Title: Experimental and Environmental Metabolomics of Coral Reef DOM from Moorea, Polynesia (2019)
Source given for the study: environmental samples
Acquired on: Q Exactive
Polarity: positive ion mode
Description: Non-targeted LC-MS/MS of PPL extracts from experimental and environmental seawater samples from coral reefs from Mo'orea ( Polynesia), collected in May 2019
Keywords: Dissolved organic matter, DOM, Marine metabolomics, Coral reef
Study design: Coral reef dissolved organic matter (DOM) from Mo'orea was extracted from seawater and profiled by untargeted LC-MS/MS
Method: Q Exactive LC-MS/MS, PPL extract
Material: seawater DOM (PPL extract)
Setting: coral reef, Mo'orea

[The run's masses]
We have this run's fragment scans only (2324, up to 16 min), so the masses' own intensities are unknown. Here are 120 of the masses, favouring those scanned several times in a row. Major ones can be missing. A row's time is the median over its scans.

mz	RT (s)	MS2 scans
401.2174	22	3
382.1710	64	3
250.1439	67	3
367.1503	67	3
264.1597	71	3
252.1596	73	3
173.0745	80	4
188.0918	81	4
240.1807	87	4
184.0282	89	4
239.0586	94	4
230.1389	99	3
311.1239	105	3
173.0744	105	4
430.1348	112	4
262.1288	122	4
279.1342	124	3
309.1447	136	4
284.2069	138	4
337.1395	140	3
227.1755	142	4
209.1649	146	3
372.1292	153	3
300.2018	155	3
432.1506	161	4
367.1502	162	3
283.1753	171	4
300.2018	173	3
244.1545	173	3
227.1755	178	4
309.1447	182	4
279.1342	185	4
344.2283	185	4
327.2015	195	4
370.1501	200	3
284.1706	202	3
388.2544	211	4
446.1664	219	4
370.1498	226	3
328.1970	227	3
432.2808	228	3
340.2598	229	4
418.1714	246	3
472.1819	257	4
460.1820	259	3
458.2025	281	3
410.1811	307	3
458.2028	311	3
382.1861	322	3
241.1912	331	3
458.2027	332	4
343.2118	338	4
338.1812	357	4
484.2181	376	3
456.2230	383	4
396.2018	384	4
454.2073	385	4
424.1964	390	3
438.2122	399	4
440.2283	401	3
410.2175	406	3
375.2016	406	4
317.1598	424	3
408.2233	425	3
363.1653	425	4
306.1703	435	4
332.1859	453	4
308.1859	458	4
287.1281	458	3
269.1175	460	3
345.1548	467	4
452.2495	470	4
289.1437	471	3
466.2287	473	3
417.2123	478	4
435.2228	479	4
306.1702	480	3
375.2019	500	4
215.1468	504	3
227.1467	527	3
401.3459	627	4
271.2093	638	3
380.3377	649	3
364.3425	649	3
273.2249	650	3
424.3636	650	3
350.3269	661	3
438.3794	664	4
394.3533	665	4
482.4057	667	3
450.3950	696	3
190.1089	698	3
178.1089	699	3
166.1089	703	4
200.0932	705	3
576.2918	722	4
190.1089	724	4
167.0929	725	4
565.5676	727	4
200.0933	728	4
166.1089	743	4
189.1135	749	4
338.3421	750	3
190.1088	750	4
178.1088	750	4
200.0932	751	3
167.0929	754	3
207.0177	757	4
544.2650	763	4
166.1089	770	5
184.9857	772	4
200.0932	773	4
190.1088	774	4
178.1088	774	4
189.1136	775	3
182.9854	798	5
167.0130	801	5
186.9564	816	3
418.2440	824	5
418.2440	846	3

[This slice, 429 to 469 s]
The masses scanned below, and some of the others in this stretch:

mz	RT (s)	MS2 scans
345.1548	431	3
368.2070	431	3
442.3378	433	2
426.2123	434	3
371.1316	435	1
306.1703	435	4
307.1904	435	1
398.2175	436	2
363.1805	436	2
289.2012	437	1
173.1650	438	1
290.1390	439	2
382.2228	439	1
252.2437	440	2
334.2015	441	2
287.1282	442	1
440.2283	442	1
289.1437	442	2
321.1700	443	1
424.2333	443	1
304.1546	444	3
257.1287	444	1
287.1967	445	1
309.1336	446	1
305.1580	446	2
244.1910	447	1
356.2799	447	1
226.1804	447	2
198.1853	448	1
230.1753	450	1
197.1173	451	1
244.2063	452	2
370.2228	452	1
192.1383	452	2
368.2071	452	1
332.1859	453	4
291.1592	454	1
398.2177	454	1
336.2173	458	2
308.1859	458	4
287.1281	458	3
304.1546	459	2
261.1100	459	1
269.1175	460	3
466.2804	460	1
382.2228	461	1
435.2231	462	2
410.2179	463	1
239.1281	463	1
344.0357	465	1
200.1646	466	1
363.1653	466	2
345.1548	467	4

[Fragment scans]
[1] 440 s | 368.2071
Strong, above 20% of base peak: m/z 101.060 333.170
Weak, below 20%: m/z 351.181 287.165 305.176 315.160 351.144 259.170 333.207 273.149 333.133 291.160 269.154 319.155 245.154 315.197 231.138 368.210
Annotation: Likely formula C19H26O6 ([M+NH4]+, ion C19H30NO6+).
Peaks: 368.210: C19H30NO6+ (precursor) | 351.181: C19H27O6+ loss of NH3 | 333.170: C19H25O5+ loss of H2O + NH3 | 319.155: C18H23O5+ | 315.160: C19H23O4+ loss of 2 H2O + NH3 | 305.176: C18H25O4+ loss of CH5NO2 | 291.160: C17H23O4+ loss of C2H7NO2 | 287.165: C18H23O3+ | 273.149: C17H21O3+ | 269.154: C18H21O2+ | 259.170: C17H23O2+ | 245.154: C16H21O2+ | 231.138: C15H19O2+ | 101.060: C5H9O2+

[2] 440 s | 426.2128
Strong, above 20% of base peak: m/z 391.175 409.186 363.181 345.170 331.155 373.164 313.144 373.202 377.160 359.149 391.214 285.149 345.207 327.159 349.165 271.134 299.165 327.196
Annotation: Likely formula C21H28O8 ([M+NH4]+, ion C21H32NO8+).
Peaks: 409.186: C21H29O8+ loss of NH3 | 391.175: C21H27O7+ loss of H2O + NH3 | 377.160: C20H25O7+ | 373.164: C21H25O6+ loss of 2 H2O + NH3 | 363.181: C20H27O6+ loss of CH5NO2 | 359.149: C20H23O6+ | 349.165: C19H25O6+ loss of C2H7NO2 | 345.170: C20H25O5+ | 331.155: C19H23O5+ | 327.159: C20H23O4+ | 313.144: C19H21O4+ | 299.165: C19H23O3+ | 285.149: C18H21O3+

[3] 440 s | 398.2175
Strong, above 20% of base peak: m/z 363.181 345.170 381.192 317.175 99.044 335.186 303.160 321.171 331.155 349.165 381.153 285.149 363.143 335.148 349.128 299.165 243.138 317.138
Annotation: Likely formula C20H28O7 ([M+NH4]+, ion C20H32NO7+).
Peaks: 381.192: C20H29O7+ loss of NH3 | 363.181: C20H27O6+ loss of H2O + NH3 | 349.165: C19H25O6+ | 345.170: C20H25O5+ loss of 2 H2O + NH3 | 335.186: C19H27O5+ loss of CH5NO2 | 331.155: C19H23O5+ | 321.171: C18H25O5+ loss of C2H7NO2 | 317.175: C19H25O4+ | 317.138: C18H21O5+ | 303.160: C18H23O4+ | 299.165: C19H23O3+ | 285.149: C18H21O3+ | 99.044: C5H7O2+

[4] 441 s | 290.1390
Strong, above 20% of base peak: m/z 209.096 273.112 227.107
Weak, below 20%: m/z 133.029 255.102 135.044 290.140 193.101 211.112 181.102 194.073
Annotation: Likely formula C16H16O4 ([M+NH4]+, ion C16H20NO4+).
Peaks: 290.140: C16H20NO4+ (precursor) | 273.112: C16H17O4+ loss of NH3 | 255.102: C16H15O3+ loss of H2O + NH3 | 227.107: C15H15O2+ loss of CH5NO2 | 209.096: C15H13O+ | 193.101: C15H13+ | 135.044: C8H7O2+ | 133.029: C8H5O2+

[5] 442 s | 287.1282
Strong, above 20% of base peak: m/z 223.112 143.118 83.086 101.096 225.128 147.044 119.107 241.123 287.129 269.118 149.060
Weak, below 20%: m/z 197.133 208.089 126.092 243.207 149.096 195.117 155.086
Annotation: Composition C17H19O4+; not identified further.
Peaks: 287.129: C17H19O4+ (precursor) | 269.118: C17H17O3+ loss of H2O | 241.123: C16H17O2+ loss of CH2O2 | 225.128: C16H17O+ loss of CH2O3 | 223.112: C16H15O+ loss of CH2O2 + H2O | 208.089: C15H12O+• | 197.133: C15H17+ loss of C2H2O4 | 195.117: C15H15+ loss of C2H4O4 | 155.086: C12H11+ | 149.096: C10H13O+ | 149.060: C9H9O2+ | 147.044: C9H7O2+ | 101.096: C6H13O+ | 83.086: C6H11+

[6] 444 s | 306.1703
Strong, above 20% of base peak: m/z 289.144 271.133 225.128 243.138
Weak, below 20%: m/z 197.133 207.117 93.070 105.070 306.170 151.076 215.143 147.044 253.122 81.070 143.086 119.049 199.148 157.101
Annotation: Likely formula C17H20O4 ([M+NH4]+, ion C17H24NO4+).
Peaks: 306.170: C17H24NO4+ (precursor) | 289.144: C17H21O4+ loss of NH3 | 271.133: C17H19O3+ loss of H2O + NH3 | 253.122: C17H17O2+ loss of 2 H2O + NH3 | 243.138: C16H19O2+ loss of CH5NO2 | 225.128: C16H17O+ | 215.143: C15H19O+ loss of C2H5NO3 | 207.117: C16H15+ | 199.148: C15H19+ | 197.133: C15H17+ | 151.076: C9H11O2+ | 147.044: C9H7O2+ | 143.086: C11H11+ | 119.049: C8H7O+ | 105.070: C8H9+ | 93.070: C7H9+ | 81.070: C6H9+

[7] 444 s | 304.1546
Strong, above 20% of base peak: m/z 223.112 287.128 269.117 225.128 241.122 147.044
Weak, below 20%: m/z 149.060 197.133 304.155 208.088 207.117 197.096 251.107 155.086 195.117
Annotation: Likely formula C17H18O4 ([M+NH4]+, ion C17H22NO4+).
Peaks: 304.155: C17H22NO4+ (precursor) | 287.128: C17H19O4+ loss of NH3 | 269.117: C17H17O3+ loss of H2O + NH3 | 241.122: C16H17O2+ loss of CH5NO2 | 225.128: C16H17O+ loss of CH5NO3 | 223.112: C16H15O+ | 207.117: C16H15+ | 197.133: C15H17+ | 149.060: C9H9O2+ | 147.044: C9H7O2+

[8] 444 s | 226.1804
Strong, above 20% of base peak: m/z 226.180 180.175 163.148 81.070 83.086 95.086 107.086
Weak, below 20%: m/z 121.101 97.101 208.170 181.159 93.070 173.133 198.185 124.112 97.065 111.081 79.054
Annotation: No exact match. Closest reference: Brassylic acid, O=C(O)CCCCCCCCCCCC(=O)O ([M+H-H2O]+ 227.1642), shifted by -0.9840 (+HN -O). That gives C13H24NO2+. Suggests O replaced by NH (such as acid to amide). The scaffold is a hypothesis.
Peaks: 226.180: C13H24NO2+ (precursor) | 208.170: C13H22NO+ loss of H2O | 181.159: C12H21O+ loss of CH3NO | 180.175: C12H22N+ loss of CH2O2 | 173.133: C13H17+ loss of 2 H2O + NH3 | 163.148: C12H19+ loss of CH5NO2 | 124.112: C8H14N+ | 121.101: C9H13+ | 111.081: C7H11O+ | 107.086: C8H11+ | 97.101: C7H13+ | 97.065: C6H9O+ | 95.086: C7H11+ | 93.070: C7H9+ | 83.086: C6H11+ | 81.070: C6H9+ | 79.054: C6H7+

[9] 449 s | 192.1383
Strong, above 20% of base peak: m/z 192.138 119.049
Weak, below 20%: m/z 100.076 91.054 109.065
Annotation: DEET, CCN(CC)C(=O)c1cccc(C)c1; C12H17NO, [M+H]+. No standard was run.
Peaks: 192.138: C12H18NO+ (precursor) | 119.049: C8H7O+ (*C(=O)c1cccc(C)c1) | 100.076: C5H10NO+ (*C(=O)N(CC)CC)
Candidates for C12H17NO [M+H]+, with the chance of each: DEET, CCN(CC)C(=O)c1cccc(C)c1: 0.94 | none of these: 0.06

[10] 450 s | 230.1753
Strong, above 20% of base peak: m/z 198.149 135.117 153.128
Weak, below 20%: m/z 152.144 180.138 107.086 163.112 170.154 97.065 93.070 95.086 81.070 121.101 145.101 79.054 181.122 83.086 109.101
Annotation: Likely formula C12H23NO3 ([M+H]+, ion C12H24NO3+). Class: Fatty Acyls.
Peaks: 198.149: C11H20NO2+ loss of CH4O | 180.138: C11H18NO+ | 170.154: C10H20NO+ loss of C2H4O2 | 163.112: C11H15O+ | 153.128: C10H17O+ loss of C2H7NO2 | 152.144: C10H18N+ loss of C2H6O3 | 135.117: C10H15+ | 107.086: C8H11+ | 97.065: C6H9O+ | 93.070: C7H9+

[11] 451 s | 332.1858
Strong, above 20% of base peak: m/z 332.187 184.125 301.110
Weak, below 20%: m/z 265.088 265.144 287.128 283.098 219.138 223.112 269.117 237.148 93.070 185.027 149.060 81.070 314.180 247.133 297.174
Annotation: Composition C19H26NO4+; not identified further.
Peaks: 332.187: C19H26NO4+ (precursor) | 287.128: C17H19O4+ loss of C2H7N | 269.117: C17H17O3+ | 265.144: C15H21O4+ loss of C4H5N | 247.133: C15H19O3+ loss of C4H7NO | 237.148: C14H21O3+ loss of C5H5NO | 223.112: C16H15O+ | 219.138: C14H19O2+ | 184.125: C14H16+• | 149.060: C9H9O2+ | 93.070: C7H9+ | 81.070: C6H9+

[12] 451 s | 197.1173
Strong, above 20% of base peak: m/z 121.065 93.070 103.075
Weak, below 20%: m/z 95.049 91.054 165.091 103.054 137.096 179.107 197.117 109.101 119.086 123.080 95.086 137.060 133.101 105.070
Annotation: Composition C11H17O3+; not identified further.
Peaks: 197.117: C11H17O3+ (precursor) | 179.107: C11H15O2+ loss of H2O | 165.091: C10H13O2+ loss of CH4O | 137.096: C9H13O+ loss of C2H4O2 | 121.065: C8H9O+ loss of C3H8O2 | 103.075: C5H11O2+ loss of C6H6O | 103.054: C8H7+ | 95.049: C6H7O+ | 93.070: C7H9+ | 91.054: C7H7+

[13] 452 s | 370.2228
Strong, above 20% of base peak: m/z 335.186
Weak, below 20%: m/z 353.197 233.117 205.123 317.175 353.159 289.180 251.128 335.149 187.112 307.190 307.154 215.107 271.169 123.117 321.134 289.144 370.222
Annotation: Likely formula C19H28O6 ([M+NH4]+, ion C19H32NO6+).
Peaks: 370.222: C19H32NO6+ (precursor) | 353.197: C19H29O6+ loss of NH3 | 335.186: C19H27O5+ loss of H2O + NH3 | 317.175: C19H25O4+ loss of 2 H2O + NH3 | 307.190: C18H27O4+ loss of CH5NO2 | 307.154: C17H23O5+ | 289.180: C18H25O3+ | 289.144: C17H21O4+ | 271.169: C18H23O2+ | 251.128: C14H19O4+ | 205.123: C13H17O2+ | 187.112: C13H15O+ | 123.117: C9H15+

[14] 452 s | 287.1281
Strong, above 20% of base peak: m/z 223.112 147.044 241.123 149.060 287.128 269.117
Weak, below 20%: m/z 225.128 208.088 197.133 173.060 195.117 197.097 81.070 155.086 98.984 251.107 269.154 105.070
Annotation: Composition C17H19O4+; not identified further.
Peaks: 287.128: C17H19O4+ (precursor) | 269.117: C17H17O3+ loss of H2O | 241.123: C16H17O2+ loss of CH2O2 | 225.128: C16H17O+ loss of CH2O3 | 223.112: C16H15O+ loss of CH2O2 + H2O | 208.088: C15H12O+• | 197.133: C15H17+ loss of C2H2O4 | 197.097: C14H13O+ loss of C3H6O3 | 195.117: C15H15+ loss of C2H4O4 | 173.060: C11H9O2+ | 155.086: C12H11+ | 149.060: C9H9O2+ | 147.044: C9H7O2+ | 81.070: C6H9+

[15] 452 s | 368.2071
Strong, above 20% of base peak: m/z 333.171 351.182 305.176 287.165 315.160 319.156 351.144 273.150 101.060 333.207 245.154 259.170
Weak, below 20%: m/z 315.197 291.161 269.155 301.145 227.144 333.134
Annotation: Likely formula C19H26O6 ([M+NH4]+, ion C19H30NO6+).
Peaks: 351.182: C19H27O6+ loss of NH3 | 333.171: C19H25O5+ loss of H2O + NH3 | 315.160: C19H23O4+ loss of 2 H2O + NH3 | 287.165: C18H23O3+ | 273.150: C17H21O3+ | 269.155: C18H21O2+ | 259.170: C17H23O2+ | 245.154: C16H21O2+ | 227.144: C16H19O+ | 101.060: C5H9O2+

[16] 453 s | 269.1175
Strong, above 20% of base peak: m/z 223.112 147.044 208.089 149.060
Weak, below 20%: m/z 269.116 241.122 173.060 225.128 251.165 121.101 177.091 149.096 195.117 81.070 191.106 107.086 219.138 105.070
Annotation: Composition C17H17O3+; not identified further.
Peaks: 269.116: C17H17O3+ (precursor) | 241.122: C16H17O2+ loss of CO | 225.128: C16H17O+ loss of CO2 | 223.112: C16H15O+ loss of CH2O2 | 208.089: C15H12O+• | 195.117: C15H15+ loss of C2H2O3 | 177.091: C11H13O2+ loss of C6H4O | 173.060: C11H9O2+ loss of C6H8O | 149.096: C10H13O+ | 149.060: C9H9O2+ | 147.044: C9H7O2+ | 121.101: C9H13+ | 107.086: C8H11+ | 105.070: C8H9+ | 81.070: C6H9+

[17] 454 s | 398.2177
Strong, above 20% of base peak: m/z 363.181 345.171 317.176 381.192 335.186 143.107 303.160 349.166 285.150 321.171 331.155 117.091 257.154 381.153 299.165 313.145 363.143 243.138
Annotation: Likely formula C20H28O7 ([M+NH4]+, ion C20H32NO7+).
Peaks: 381.192: C20H29O7+ loss of NH3 | 363.181: C20H27O6+ loss of H2O + NH3 | 345.171: C20H25O5+ loss of 2 H2O + NH3 | 335.186: C19H27O5+ loss of CH5NO2 | 331.155: C19H23O5+ | 317.176: C19H25O4+ | 303.160: C18H23O4+ | 299.165: C19H23O3+ | 285.150: C18H21O3+ | 257.154: C17H21O2+ | 143.107: C8H15O2+ | 117.091: C6H13O2+

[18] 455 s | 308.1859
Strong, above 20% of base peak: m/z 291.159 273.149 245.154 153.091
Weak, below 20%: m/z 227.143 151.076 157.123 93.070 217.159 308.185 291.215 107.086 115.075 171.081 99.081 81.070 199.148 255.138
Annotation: Likely formula C17H22O4 ([M+NH4]+, ion C17H26NO4+).
Peaks: 308.185: C17H26NO4+ (precursor) | 291.159: C17H23O4+ loss of NH3 | 273.149: C17H21O3+ loss of H2O + NH3 | 245.154: C16H21O2+ loss of CH5NO2 | 227.143: C16H19O+ | 217.159: C15H21O+ loss of C2H5NO3 | 157.123: C9H17O2+ | 153.091: C9H13O2+ | 151.076: C9H11O2+ | 115.075: C6H11O2+ | 107.086: C8H11+ | 93.070: C7H9+

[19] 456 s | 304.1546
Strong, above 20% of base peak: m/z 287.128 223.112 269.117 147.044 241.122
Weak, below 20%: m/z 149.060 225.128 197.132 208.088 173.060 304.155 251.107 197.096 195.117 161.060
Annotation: Likely formula C17H18O4 ([M+NH4]+, ion C17H22NO4+).
Peaks: 304.155: C17H22NO4+ (precursor) | 287.128: C17H19O4+ loss of NH3 | 269.117: C17H17O3+ loss of H2O + NH3 | 241.122: C16H17O2+ loss of CH5NO2 | 225.128: C16H17O+ loss of CH5NO3 | 223.112: C16H15O+ | 197.132: C15H17+ | 173.060: C11H9O2+ | 149.060: C9H9O2+ | 147.044: C9H7O2+

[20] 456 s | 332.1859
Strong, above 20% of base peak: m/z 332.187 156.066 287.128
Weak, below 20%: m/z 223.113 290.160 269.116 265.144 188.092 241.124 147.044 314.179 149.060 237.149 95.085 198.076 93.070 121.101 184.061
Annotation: Composition C19H26NO4+; not identified further.
Peaks: 332.187: C19H26NO4+ (precursor) | 287.128: C17H19O4+ loss of C2H7N | 265.144: C15H21O4+ loss of C4H5N | 241.124: C16H17O2+ loss of C3H9NO2 | 237.149: C14H21O3+ loss of C5H5NO | 198.076: C9H12NO4+ | 188.092: C8H14NO4+ | 184.061: C8H10NO4+ | 156.066: C7H10NO3+ | 149.060: C9H9O2+ | 147.044: C9H7O2+ | 121.101: C9H13+ | 95.085: C7H11+ | 93.070: C7H9+

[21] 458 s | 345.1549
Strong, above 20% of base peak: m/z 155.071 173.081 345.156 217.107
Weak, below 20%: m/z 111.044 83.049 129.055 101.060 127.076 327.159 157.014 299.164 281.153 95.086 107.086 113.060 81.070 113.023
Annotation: Composition C16H25O8+; not identified further.
Peaks: 345.156: C16H25O8+ (precursor) | 217.107: C10H17O5+ | 173.081: C8H13O4+ | 157.014: C6H5O5+ | 155.071: C8H11O3+ | 129.055: C6H9O3+ | 127.076: C7H11O2+ | 111.044: C6H7O2+ | 101.060: C5H9O2+ | 83.049: C5H7O+

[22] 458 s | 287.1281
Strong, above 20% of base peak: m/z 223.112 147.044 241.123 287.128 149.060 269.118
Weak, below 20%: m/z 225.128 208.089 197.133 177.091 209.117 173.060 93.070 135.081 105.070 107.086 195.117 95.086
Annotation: Composition C17H19O4+; not identified further.
Peaks: 287.128: C17H19O4+ (precursor) | 269.118: C17H17O3+ loss of H2O | 241.123: C16H17O2+ loss of CH2O2 | 225.128: C16H17O+ loss of CH2O3 | 223.112: C16H15O+ loss of CH2O2 + H2O | 208.089: C15H12O+• | 197.133: C15H17+ loss of C2H2O4 | 195.117: C15H15+ loss of C2H4O4 | 177.091: C11H13O2+ | 173.060: C11H9O2+ | 149.060: C9H9O2+ | 147.044: C9H7O2+ | 135.081: C9H11O+ | 107.086: C8H11+ | 105.070: C8H9+ | 95.086: C7H11+ | 93.070: C7H9+

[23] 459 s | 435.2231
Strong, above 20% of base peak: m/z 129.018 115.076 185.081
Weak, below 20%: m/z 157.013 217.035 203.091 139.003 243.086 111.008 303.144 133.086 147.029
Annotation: Likely formula C20H34O10 ([M+H]+, ion C20H35O10+). Class: Carboxylic acids and derivatives.
Peaks: 243.086: C11H15O6+ | 217.035: C8H9O7+ | 203.091: C9H15O5+ | 185.081: C9H13O4+ | 157.013: C6H5O5+ | 129.018: C5H5O4+ | 115.076: C6H11O2+ | 111.008: C5H3O3+

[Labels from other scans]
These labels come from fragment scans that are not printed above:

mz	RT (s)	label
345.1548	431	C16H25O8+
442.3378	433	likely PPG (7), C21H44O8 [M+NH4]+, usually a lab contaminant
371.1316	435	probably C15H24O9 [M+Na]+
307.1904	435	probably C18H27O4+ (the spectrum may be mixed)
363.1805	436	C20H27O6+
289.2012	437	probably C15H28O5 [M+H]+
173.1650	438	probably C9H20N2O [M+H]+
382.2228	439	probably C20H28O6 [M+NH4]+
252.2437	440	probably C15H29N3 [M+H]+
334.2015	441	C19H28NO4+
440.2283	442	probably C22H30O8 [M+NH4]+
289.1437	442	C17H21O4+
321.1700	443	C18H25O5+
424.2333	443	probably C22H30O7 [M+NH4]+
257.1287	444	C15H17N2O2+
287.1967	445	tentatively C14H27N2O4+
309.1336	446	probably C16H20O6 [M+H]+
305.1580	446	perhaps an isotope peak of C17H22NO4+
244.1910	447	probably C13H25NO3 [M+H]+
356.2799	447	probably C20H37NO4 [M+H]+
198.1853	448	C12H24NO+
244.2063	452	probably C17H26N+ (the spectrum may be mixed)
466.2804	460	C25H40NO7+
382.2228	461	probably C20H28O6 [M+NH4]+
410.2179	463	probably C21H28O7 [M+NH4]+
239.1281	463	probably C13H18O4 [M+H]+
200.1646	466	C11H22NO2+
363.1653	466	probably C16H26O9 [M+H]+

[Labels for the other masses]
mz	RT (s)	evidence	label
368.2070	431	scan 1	probably C19H26O6 [M+NH4]+
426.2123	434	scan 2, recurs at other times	probably C21H28O8 [M+NH4]+ (perhaps background, or a peak's tail)
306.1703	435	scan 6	probably C17H20O4 [M+NH4]+
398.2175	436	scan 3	probably C20H28O7 [M+NH4]+
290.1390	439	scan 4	probably C16H16O4 [M+NH4]+
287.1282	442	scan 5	C17H19O4+
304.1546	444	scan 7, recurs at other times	probably C17H18O4 [M+NH4]+ (perhaps background, or a peak's tail)
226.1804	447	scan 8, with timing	probably [M+H-H2O]+ of the molecule that gives 244.1910 (C13H25NO3)
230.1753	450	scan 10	probably C12H23NO3 [M+H]+
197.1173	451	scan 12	C11H17O3+
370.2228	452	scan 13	probably C19H28O6 [M+NH4]+
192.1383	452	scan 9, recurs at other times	DEET, C12H17NO [M+H]+ (perhaps background, or a peak's tail)
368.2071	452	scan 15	probably C19H26O6 [M+NH4]+
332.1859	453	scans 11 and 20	C19H26NO4+
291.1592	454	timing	probably [M+H]+ of the molecule that gives 308.1859 (C17H22O4)
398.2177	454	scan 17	probably C20H28O7 [M+NH4]+
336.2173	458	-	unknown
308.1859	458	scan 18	probably C17H22O4 [M+NH4]+
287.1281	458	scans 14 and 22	C17H19O4+
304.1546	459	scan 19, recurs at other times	probably C17H18O4 [M+NH4]+ (perhaps background, or a peak's tail)
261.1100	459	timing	probably [M+Na]+ of the molecule that gives 239.1281 (C13H18O4)
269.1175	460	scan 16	C17H17O3+
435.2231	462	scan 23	probably C20H34O10 [M+H]+
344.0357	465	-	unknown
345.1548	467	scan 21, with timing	probably [M+H-H2O]+ of the molecule that gives 363.1653 (C16H26O9)

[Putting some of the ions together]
- At 447 s, 2 masses probably come from one molecule, C13H25NO3: 244.1910 [M+H]+ and 226.1804 [M+H-H2O]+.
- At 458 s, 2 masses probably come from one molecule, C17H22O4: 308.1859 [M+NH4]+ and 291.1592 [M+H]+.
- At 463 s, 2 masses probably come from one molecule, C13H18O4: 239.1281 [M+H]+ and 261.1100 [M+Na]+.
- At 466 s, 2 masses probably come from one molecule, C16H26O9: 363.1653 [M+H]+ and 345.1548 [M+H-H2O]+.